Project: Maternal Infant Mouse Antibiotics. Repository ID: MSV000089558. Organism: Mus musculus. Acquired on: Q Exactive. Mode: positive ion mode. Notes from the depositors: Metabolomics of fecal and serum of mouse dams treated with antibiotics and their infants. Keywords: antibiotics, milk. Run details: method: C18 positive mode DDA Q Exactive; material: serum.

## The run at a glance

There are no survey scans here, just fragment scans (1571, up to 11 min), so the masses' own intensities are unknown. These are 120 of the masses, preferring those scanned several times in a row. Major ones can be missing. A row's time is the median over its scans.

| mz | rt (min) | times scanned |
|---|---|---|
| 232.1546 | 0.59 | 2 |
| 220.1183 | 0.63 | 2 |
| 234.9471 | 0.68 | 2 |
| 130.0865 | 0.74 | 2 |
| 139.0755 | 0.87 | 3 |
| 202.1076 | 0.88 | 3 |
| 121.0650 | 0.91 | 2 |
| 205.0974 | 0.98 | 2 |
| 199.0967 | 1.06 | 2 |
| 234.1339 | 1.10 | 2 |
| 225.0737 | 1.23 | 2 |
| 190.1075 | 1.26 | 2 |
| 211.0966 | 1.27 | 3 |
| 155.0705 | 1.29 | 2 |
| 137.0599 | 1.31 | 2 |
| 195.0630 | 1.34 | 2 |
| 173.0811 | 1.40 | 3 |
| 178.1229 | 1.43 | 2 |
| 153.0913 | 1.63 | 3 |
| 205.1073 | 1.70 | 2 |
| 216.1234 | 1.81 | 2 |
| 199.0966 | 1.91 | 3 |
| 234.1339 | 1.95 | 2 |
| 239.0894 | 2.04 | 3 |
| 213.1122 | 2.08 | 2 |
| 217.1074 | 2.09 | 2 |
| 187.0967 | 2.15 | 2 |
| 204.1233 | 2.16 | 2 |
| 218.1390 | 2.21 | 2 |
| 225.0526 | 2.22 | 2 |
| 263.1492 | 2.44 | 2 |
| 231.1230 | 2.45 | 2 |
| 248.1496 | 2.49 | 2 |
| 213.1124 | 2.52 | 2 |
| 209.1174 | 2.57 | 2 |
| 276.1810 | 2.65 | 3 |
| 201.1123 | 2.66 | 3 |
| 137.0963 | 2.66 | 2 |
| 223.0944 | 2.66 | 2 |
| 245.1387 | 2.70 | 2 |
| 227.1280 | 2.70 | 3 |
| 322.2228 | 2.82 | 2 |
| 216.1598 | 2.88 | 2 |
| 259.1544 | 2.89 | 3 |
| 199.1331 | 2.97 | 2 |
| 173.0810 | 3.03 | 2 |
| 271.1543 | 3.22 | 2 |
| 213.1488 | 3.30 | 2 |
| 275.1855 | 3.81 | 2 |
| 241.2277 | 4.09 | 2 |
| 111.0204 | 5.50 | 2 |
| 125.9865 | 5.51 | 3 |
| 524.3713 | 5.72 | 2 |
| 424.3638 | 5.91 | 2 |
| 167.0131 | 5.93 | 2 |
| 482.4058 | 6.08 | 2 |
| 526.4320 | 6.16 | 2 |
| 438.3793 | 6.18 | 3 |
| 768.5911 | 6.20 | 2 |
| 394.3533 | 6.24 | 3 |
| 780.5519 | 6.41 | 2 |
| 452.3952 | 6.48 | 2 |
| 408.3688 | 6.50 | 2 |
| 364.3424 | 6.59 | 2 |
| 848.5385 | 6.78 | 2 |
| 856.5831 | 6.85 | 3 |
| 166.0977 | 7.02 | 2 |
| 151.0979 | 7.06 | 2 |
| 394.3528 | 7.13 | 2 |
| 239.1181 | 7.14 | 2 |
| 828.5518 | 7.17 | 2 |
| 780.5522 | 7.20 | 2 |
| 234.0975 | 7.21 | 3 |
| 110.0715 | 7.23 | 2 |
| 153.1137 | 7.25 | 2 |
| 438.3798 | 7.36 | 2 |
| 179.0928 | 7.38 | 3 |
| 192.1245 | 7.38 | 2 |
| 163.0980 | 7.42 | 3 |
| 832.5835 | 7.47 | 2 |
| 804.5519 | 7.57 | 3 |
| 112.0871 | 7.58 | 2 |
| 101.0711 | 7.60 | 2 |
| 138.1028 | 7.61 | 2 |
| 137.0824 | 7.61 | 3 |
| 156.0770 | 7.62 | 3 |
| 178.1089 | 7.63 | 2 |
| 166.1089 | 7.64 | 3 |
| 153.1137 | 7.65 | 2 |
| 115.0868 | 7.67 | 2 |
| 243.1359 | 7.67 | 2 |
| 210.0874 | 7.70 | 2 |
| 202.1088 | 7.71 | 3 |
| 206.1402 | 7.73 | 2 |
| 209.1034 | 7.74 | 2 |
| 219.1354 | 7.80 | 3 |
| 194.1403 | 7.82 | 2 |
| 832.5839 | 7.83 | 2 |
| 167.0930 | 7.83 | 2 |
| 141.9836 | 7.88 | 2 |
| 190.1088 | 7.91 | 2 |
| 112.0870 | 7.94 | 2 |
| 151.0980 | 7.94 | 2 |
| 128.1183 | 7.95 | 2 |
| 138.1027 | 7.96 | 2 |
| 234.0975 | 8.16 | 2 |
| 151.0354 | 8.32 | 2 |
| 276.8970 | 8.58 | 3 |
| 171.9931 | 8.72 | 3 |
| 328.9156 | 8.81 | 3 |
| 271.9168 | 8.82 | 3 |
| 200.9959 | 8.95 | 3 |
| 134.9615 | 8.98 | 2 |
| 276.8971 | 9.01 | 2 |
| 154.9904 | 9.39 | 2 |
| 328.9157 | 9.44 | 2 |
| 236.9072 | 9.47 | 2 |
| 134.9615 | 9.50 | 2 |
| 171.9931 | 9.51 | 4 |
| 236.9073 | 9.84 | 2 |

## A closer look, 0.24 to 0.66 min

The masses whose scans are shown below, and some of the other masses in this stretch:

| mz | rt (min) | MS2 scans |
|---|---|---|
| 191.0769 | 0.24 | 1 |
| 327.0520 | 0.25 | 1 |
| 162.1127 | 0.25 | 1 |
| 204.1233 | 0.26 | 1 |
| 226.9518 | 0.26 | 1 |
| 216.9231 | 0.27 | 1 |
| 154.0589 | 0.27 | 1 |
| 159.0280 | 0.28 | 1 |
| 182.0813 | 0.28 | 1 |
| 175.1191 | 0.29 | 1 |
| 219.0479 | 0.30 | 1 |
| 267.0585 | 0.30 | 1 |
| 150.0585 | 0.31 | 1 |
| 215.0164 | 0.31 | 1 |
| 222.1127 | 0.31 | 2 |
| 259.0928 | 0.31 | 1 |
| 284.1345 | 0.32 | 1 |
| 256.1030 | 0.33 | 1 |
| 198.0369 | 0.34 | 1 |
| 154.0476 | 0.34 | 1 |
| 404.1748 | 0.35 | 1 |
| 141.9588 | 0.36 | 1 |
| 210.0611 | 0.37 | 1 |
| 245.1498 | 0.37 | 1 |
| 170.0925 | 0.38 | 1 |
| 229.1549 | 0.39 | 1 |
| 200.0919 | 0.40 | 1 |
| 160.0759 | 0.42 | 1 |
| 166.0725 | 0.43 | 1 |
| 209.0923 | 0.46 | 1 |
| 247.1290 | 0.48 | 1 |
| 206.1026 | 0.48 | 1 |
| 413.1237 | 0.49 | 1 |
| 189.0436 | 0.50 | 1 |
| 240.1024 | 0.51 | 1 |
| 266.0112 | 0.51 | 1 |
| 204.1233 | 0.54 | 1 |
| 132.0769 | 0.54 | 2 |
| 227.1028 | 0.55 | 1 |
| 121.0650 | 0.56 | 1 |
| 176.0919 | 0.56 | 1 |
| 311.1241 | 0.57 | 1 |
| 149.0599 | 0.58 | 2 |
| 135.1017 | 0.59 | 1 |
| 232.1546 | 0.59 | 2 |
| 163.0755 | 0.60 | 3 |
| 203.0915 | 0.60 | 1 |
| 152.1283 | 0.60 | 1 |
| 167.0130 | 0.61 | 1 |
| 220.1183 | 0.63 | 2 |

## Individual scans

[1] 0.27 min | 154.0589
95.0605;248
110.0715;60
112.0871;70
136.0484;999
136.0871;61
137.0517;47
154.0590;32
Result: Likely Creatine, CN(CC(=O)O)C(=N)N (C4H9N3O2, [M+Na]+). Class: Carboxylic acids and derivatives. Another ion of the same compound would help confirm this.
Peak assignments: 136.0484 C4H7N3NaO+ loss of H2O; 154.0590 precursor

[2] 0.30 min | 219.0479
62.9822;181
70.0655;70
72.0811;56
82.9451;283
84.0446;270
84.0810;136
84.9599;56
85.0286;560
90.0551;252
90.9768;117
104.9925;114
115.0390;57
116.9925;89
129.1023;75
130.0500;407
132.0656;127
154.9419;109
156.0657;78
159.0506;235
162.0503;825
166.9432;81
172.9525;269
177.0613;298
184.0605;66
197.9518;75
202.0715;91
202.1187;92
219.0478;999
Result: Small ions: 84.0446 C4H6NO+. Commonly read as 84.0446 (glutamate or glutamine fragment), though other structures fit. Formula: undetermined. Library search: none.

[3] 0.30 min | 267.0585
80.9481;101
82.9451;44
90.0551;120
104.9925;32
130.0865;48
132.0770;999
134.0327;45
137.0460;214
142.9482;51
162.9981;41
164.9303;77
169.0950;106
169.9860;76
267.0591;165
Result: Small ions: 137.0460 C5H5N4O+, 90.0551 C3H8NO2+. Formula: undetermined. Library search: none.

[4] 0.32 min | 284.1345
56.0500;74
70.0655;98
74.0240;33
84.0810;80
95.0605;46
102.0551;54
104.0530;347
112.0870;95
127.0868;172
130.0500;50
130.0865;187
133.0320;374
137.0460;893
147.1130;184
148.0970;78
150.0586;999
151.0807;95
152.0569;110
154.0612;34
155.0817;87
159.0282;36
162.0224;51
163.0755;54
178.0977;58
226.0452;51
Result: Small ions: 155.0817 C7H11N2O2+, 148.0970 C6H14NO3+, 147.1130 C6H15N2O2+, 137.0460 C5H5N4O+, 130.0865 C6H12NO2+, 127.0868 C6H11N2O+, 112.0870 C5H10N3+, 102.0551 C4H8NO2+, 84.0810 C5H10N+, 70.0655 C4H8N+. Formula: undetermined. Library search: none.

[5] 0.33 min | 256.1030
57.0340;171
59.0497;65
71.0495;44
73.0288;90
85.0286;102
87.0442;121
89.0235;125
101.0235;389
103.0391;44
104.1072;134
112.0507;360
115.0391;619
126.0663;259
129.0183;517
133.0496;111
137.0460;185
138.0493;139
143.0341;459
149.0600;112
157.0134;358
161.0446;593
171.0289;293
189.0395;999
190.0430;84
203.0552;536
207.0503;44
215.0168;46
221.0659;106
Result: C8H18NO8+; most likely C8H14O8 as [M+NH4]+. No structure assigned.
Peak assignments: 57.0340 C3H5O+; 59.0497 C3H7O+; 71.0495 C4H7O+; 73.0288 C3H5O2+; 85.0286 C4H5O2+; 87.0442 C4H7O2+; 89.0235 C3H5O3+; 101.0235 C4H5O3+; 103.0391 C4H7O3+; 115.0391 C5H7O3+; 129.0183 C5H5O4+; 133.0496 C5H9O4+; 143.0341 C6H7O4+; 157.0134 C6H5O5+; 161.0446 C6H9O5+; 171.0289 C7H7O5+; 189.0395 C7H9O6+; 203.0552 C8H11O6+ loss of 2 H2O + NH3; 207.0503 C7H11O7+; 221.0659 C8H13O7+ loss of H2O + NH3
Chance of each structure for C8H14O8 [M+NH4]+: mucic acid dimethyl ester, COC(=O)C(O)C(O)C(O)C(O)C(=O)OC (0.14); COC1(C(=O)O)OC(CO)C(O)C(O)C1O (0.03); none of these (0.83)

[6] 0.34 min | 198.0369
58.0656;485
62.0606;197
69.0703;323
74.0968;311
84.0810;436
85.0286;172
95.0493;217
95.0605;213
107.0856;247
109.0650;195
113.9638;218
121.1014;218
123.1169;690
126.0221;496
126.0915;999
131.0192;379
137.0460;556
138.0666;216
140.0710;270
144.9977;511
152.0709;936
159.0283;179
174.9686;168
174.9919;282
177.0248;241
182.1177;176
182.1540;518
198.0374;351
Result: Small ions: 137.0460 C5H5N4O+, 85.0286 C4H5O2+, 62.0606 C2H8NO+, 58.0656 C3H8N+. Formula: undetermined. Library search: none.

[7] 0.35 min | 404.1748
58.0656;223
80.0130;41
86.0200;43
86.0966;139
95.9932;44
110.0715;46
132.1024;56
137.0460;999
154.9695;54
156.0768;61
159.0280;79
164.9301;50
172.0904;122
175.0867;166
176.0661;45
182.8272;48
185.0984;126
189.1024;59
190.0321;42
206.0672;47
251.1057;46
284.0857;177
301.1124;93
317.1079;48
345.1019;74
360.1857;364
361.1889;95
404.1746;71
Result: Precursor loses CO2 to 360.1857. Small ions: 156.0768 C6H10N3O2+, 137.0460 C5H5N4O+, 132.1024 C6H14NO2+, 86.0966 C5H12N+, 58.0656 C3H8N+. Formula: undetermined. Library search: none.

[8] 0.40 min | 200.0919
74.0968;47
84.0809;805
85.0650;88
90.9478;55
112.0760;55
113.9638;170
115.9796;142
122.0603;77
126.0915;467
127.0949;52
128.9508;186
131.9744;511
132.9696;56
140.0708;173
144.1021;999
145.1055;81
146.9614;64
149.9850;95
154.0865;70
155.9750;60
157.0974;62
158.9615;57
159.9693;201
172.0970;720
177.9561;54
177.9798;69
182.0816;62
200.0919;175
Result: Ion formula C9H14NO4+; adduct and structure open.
Peak assignments: 84.0809 C5H10N+; 85.0650 C5H9O+; 112.0760 C6H10NO+ loss of C3H4O3; 122.0603 C7H8NO+ loss of C2H6O3; 126.0915 C7H12NO+ loss of C2H2O3; 140.0708 C7H10NO2+ loss of C2H4O2; 144.1021 C7H14NO2+ loss of C2O2; 154.0865 C8H12NO2+ loss of CH2O2; 172.0970 C8H14NO3+ loss of CO; 182.0816 C9H12NO3+ loss of H2O; 200.0919 precursor
Chance of each structure for C9H13NO4 [M+H]+: 1-(2-oxopropanoyl)piperidine-2-carboxylic acid, CC(=O)C(=O)N1CCCCC1C(=O)O (0.16); none of these (0.84)

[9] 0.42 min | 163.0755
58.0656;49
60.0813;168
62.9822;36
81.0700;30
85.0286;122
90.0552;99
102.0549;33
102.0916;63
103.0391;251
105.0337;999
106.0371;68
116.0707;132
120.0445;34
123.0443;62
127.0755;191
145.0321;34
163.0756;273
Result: C10H11O2+; most likely C10H10O2 as [M+H]+. No structure assigned.
Peak assignments: 85.0286 C4H5O2+ loss of C6H6; 105.0337 C7H5O+ loss of C3H6O; 123.0443 C7H7O2+ loss of C3H4; 163.0756 precursor

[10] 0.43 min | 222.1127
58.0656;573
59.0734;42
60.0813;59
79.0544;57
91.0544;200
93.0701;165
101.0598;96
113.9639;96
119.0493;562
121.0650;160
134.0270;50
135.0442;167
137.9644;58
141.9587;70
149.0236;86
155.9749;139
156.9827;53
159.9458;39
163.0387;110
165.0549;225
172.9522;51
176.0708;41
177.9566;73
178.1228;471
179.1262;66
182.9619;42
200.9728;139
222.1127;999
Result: Ion formula C12H16NO3+; adduct and structure open.
Peak assignments: 58.0656 C3H8N+; 60.0813 C3H10N+; 79.0544 C6H7+; 91.0544 C7H7+; 93.0701 C7H9+; 101.0598 C5H9O2+; 119.0493 C8H7O+; 121.0650 C8H9O+; 135.0442 C8H7O2+ loss of C4H9NO; 149.0236 C8H5O3+ loss of C4H11N; 163.0387 C9H7O3+ loss of C3H9N; 165.0549 C9H9O3+ loss of C3H7N; 176.0708 C10H10NO2+ loss of C2H6O; 178.1228 C11H16NO+ loss of CO2; 222.1127 precursor

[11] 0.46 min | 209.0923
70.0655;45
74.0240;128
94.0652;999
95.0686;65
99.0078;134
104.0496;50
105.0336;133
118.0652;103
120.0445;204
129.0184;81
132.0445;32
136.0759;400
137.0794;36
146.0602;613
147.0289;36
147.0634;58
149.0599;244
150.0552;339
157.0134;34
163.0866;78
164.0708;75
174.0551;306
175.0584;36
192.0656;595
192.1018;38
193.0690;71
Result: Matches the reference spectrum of Kynurenine. Formula C10H12N2O3, ion [M+H]+, structure Nc1ccccc1C(=O)CC(N)C(=O)O. A positional isomer or stereoisomer could give the same spectrum. Class: Organic oxygen compounds / Organooxygen compounds.
Peak assignments: 74.0240 C2H4NO2+; 94.0652 C6H8N+ from *c1ccccc1N; 99.0078 C4H3O3+; 104.0496 C7H6N+; 118.0652 C8H8N+ loss of C2H5NO3; 120.0445 C7H6NO+ from *C(=O)c1ccccc1N; 132.0445 C8H6NO+ loss of C2H7NO2; 136.0759 C8H10NO+ from *CC(=O)c1ccccc1N; 146.0602 C9H8NO+ loss of CH5NO2; 150.0552 C8H8NO2+ loss of C2H5NO; 163.0866 C9H11N2O+ loss of CH2O2; 164.0708 C9H10NO2+ loss of CH3NO; 174.0551 C10H8NO2+ loss of H2O + NH3; 192.0656 C10H10NO3+ loss of NH3

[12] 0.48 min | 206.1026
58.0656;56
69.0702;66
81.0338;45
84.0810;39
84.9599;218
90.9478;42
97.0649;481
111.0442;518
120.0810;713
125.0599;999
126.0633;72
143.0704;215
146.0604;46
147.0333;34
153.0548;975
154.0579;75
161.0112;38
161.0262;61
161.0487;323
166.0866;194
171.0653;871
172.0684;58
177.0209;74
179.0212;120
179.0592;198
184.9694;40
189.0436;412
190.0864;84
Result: C8H16NO5+; most likely C8H12O5 as [M+NH4]+. No structure assigned.
Peak assignments: 69.0702 C5H9+; 81.0338 C5H5O+; 97.0649 C6H9O+; 111.0442 C6H7O2+; 125.0599 C7H9O2+; 143.0704 C7H11O3+ loss of CH5NO2; 153.0548 C8H9O3+ loss of 2 H2O + NH3; 171.0653 C8H11O4+ loss of H2O + NH3

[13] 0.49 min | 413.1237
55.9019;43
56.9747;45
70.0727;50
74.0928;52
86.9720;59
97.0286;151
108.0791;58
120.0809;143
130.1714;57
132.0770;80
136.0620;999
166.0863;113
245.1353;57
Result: C15H21N6O6S+; most likely C15H20N6O6S as [M+H]+. No structure assigned. Class: 5'-deoxyribonucleosides. This scan alone may not settle the call.
Peak assignments: 97.0286 C5H5O2+; 120.0809 C8H10N+; 132.0770 C4H10N3O2+; 136.0620 C5H6N5+; 166.0863 C9H12NO2+; 245.1353 C8H17N6O3+
Chance of each structure for C15H20N6O6S [M+H]+: CC(=O)NC(CSCC1OC(n2cnc3c(N)ncnc32)C(O)C1O)C(=O)O (in silico) (0.19); none of these (0.81)

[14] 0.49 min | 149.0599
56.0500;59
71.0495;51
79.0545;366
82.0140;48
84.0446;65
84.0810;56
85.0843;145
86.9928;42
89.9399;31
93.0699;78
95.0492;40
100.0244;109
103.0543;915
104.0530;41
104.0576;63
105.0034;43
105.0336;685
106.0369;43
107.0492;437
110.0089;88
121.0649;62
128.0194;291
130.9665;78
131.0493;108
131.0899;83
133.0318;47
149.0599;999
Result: C9H9O2+; most likely C9H8O2 as [M+H]+. No structure assigned.
Peak assignments: 79.0545 C6H7+ loss of C3H2O2; 93.0699 C7H9+ loss of C2O2; 95.0492 C6H7O+ loss of C3H2O; 103.0543 C8H7+ loss of CH2O2; 105.0336 C7H5O+ loss of C2H4O; 107.0492 C7H7O+ loss of C2H2O; 121.0649 C8H9O+ loss of CO; 131.0493 C9H7O+ loss of H2O; 149.0599 precursor

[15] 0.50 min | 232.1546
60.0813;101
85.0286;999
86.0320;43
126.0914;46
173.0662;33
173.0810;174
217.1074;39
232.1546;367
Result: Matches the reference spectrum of CAR 4:0: C11H21NO4, ion [M+H]+. Class: acylcarnitine.
Peak assignments: 60.0813 C3H10N+; 85.0286 C4H5O2+; 173.0810 C8H13O4+ loss of C3H9N; 232.1546 precursor

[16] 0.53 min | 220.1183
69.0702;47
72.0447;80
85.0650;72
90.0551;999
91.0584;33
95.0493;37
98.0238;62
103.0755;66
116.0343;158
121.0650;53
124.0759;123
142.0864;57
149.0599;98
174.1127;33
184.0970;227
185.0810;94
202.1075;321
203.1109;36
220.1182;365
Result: Ion formula C9H18NO5+; adduct and structure open.
Peak assignments: 69.0702 C5H9+; 72.0447 C3H6NO+; 85.0650 C5H9O+; 90.0551 C3H8NO2+; 98.0238 C4H4NO2+; 103.0755 C5H11O2+; 116.0343 C4H6NO3+; 121.0650 C8H9O+; 124.0759 C7H10NO+; 142.0864 C7H12NO2+ loss of C2H6O3; 149.0599 C9H9O2+; 184.0970 C9H14NO3+ loss of 2 H2O; 185.0810 C9H13O4+ loss of H2O + NH3; 202.1075 C9H16NO4+ loss of H2O; 220.1182 precursor

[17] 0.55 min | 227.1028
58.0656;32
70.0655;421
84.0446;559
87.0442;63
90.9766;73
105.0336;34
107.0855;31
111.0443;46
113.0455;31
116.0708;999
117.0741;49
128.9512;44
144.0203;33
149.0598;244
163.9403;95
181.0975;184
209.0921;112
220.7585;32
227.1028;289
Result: Formula C10H14N2O4, ion [M+H]+. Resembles PyroGlu-Pro (O=C1CCC(C(=O)N2CCCC2C(=O)O)N1) but not peak for peak; possibly an isomer. Class: Carboxylic acids and derivatives.
Peak assignments: 70.0655 C4H8N+; 84.0446 C4H6NO+; 116.0708 C5H10NO2+; 181.0975 C9H13N2O2+ loss of CH2O2; 209.0921 C10H13N2O3+ loss of H2O; 227.1028 precursor

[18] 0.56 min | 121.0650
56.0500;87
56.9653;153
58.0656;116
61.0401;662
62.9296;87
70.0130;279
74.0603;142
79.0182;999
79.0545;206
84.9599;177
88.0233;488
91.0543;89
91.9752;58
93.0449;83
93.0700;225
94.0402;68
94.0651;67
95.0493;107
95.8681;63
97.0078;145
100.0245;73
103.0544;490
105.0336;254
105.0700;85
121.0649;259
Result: Ion formula C8H9O+; adduct and structure open.
Peak assignments: 79.0182 C5H3O+ loss of C3H6; 79.0545 C6H7+ loss of C2H2O; 91.0543 C7H7+ loss of CH2O; 93.0700 C7H9+ loss of CO; 95.0493 C6H7O+ loss of C2H2; 103.0544 C8H7+ loss of H2O; 105.0336 C7H5O+ loss of CH4; 121.0649 precursor

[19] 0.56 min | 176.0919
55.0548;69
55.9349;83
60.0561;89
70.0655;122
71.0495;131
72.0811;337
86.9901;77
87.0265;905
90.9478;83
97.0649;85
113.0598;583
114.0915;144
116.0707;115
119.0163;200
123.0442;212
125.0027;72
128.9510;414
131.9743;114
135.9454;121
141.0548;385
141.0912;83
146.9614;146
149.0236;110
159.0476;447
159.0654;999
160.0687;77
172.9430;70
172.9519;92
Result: Ion formula C7H14NO4+; adduct and structure open.
Peak assignments: 55.0548 C4H7+; 71.0495 C4H7O+; 97.0649 C6H9O+ loss of CH5NO3; 113.0598 C6H9O2+ loss of CH5NO2; 123.0442 C7H7O2+ loss of 2 H2O + NH3; 141.0548 C7H9O3+ loss of H2O + NH3; 159.0654 C7H11O4+ loss of NH3

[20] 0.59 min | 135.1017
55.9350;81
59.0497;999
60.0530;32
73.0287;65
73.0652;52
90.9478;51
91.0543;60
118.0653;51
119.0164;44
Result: C6H15O3+; most likely C6H14O3 as [M+H]+. No structure assigned. Class: Organooxygen compounds.
Peak assignments: 59.0497 C3H7O+ loss of C3H8O2; 73.0287 C3H5O2+; 73.0652 C4H9O+ loss of C2H6O2
Chance of each structure for C6H14O3 [M+H]+: Diglyme, COCCOCCOC (0.44); poly(propylene glycol) macromolecule, CC(O)COC(C)CO (0.04); none of these (0.52)

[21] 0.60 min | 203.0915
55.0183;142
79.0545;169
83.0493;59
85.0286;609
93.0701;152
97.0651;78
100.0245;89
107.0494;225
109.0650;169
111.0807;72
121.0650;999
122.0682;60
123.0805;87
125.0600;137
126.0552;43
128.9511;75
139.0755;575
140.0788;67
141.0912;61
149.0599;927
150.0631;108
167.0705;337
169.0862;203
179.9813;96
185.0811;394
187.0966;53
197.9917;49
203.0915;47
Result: Ion formula C9H15O5+; adduct and structure open.
Peak assignments: 55.0183 C3H3O+; 79.0545 C6H7+; 83.0493 C5H7O+; 85.0286 C4H5O2+; 93.0701 C7H9+; 97.0651 C6H9O+; 107.0494 C7H7O+; 109.0650 C7H9O+ loss of C2H6O4; 111.0807 C7H11O+ loss of C2H4O4; 121.0650 C8H9O+; 123.0805 C8H11O+ loss of CH4O4; 125.0600 C7H9O2+ loss of C2H6O3; 139.0755 C8H11O2+ loss of CH2O2 + H2O; 141.0912 C8H13O2+ loss of CH2O3; 149.0599 C9H9O2+ loss of 3 H2O; 167.0705 C9H11O3+ loss of 2 H2O; 185.0811 C9H13O4+ loss of H2O; 203.0915 precursor

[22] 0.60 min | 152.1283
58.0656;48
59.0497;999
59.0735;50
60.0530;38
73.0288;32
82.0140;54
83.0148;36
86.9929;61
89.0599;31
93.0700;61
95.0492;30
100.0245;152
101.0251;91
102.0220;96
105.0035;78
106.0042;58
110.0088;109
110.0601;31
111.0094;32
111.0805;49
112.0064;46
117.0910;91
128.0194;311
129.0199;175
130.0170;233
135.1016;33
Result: Comes out with scan 20, and the two masses fit one molecule, C6H14O3, as [M+H]+ there and [M+NH4]+ here. That would make the ion C6H18NO3+.
Peak assignments: 59.0497 C3H7O+; 117.0910 C6H13O2+ loss of H2O + NH3
Chance of each structure for C6H14O3 [M+NH4]+: 2-(2-Ethoxyethoxy)ethanol, CCOCCOCCO (0.19); Diglyme, COCCOCCOC (0.05); none of these (0.76)

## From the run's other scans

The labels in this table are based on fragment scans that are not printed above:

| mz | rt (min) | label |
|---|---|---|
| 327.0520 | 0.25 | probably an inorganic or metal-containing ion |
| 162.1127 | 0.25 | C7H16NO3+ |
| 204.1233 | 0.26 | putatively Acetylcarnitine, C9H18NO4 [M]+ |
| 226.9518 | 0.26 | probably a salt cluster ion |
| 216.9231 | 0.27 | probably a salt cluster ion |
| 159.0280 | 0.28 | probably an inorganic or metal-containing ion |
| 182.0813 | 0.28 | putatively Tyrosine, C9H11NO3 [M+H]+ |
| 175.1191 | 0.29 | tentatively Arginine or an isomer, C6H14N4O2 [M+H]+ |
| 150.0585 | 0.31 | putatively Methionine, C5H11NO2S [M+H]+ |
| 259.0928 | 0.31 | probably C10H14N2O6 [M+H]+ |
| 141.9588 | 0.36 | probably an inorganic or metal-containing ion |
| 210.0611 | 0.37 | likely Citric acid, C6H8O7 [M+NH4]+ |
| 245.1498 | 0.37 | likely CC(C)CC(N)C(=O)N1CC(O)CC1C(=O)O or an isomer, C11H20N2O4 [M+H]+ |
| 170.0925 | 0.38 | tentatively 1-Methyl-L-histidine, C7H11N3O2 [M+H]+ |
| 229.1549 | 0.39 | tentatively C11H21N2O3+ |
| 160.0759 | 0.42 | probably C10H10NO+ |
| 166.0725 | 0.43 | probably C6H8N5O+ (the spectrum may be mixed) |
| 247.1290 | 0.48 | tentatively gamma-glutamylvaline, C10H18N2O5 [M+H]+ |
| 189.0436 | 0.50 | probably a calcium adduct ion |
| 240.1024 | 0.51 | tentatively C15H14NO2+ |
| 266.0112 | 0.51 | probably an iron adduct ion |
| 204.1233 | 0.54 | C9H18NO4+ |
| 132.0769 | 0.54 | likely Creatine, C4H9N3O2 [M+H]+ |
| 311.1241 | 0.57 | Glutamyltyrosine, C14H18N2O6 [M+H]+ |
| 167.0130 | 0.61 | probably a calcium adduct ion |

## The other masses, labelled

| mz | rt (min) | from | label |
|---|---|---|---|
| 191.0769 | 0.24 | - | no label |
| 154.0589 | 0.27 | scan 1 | likely Creatine, C4H9N3O2 [M+Na]+ |
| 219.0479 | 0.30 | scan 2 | no label |
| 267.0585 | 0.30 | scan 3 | no label |
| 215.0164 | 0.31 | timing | probably [M+Na]+ of the molecule that gives 210.0611 (likely Citric acid) |
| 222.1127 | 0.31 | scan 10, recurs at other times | C12H16NO3+ (perhaps background, or a peak's tail) |
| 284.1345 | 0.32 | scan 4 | no label |
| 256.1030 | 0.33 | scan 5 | probably C8H14O8 [M+NH4]+ |
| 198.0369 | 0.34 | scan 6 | no label |
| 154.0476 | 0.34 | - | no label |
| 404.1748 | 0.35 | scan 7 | no label |
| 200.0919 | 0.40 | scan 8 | C9H14NO4+ |
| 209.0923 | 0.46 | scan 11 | putatively Kynurenine, C10H12N2O3 [M+H]+ |
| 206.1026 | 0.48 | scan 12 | probably C8H12O5 [M+NH4]+ |
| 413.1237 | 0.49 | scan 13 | probably C15H20N6O6S [M+H]+ |
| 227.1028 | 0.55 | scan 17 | tentatively PyroGlu-Pro or an isomer, C10H14N2O4 [M+H]+ |
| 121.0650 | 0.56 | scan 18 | C8H9O+ |
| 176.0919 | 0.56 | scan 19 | C7H14NO4+ |
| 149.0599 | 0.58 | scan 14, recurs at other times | probably C9H8O2 [M+H]+ (perhaps background, or a peak's tail) |
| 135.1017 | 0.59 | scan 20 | probably C6H14O3 [M+H]+ |
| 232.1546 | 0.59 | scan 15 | putatively CAR 4:0, C11H21NO4 [M+H]+ |
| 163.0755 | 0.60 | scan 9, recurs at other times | probably C10H10O2 [M+H]+ (perhaps background, or a peak's tail) |
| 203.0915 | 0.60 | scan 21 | C9H15O5+ |
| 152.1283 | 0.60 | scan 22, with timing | probably [M+NH4]+ of the molecule that gives 135.1017 (C6H14O3) |
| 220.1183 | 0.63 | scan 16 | C9H18NO5+ |

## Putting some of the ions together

- At 0.37 min, 2 masses probably come from one molecule, likely Citric acid (C6H8O7): 210.0611 [M+NH4]+ and 215.0164 [M+Na]+.
- At 0.59 min, 2 masses probably come from one molecule, C6H14O3: 135.1017 [M+H]+ and 152.1283 [M+NH4]+.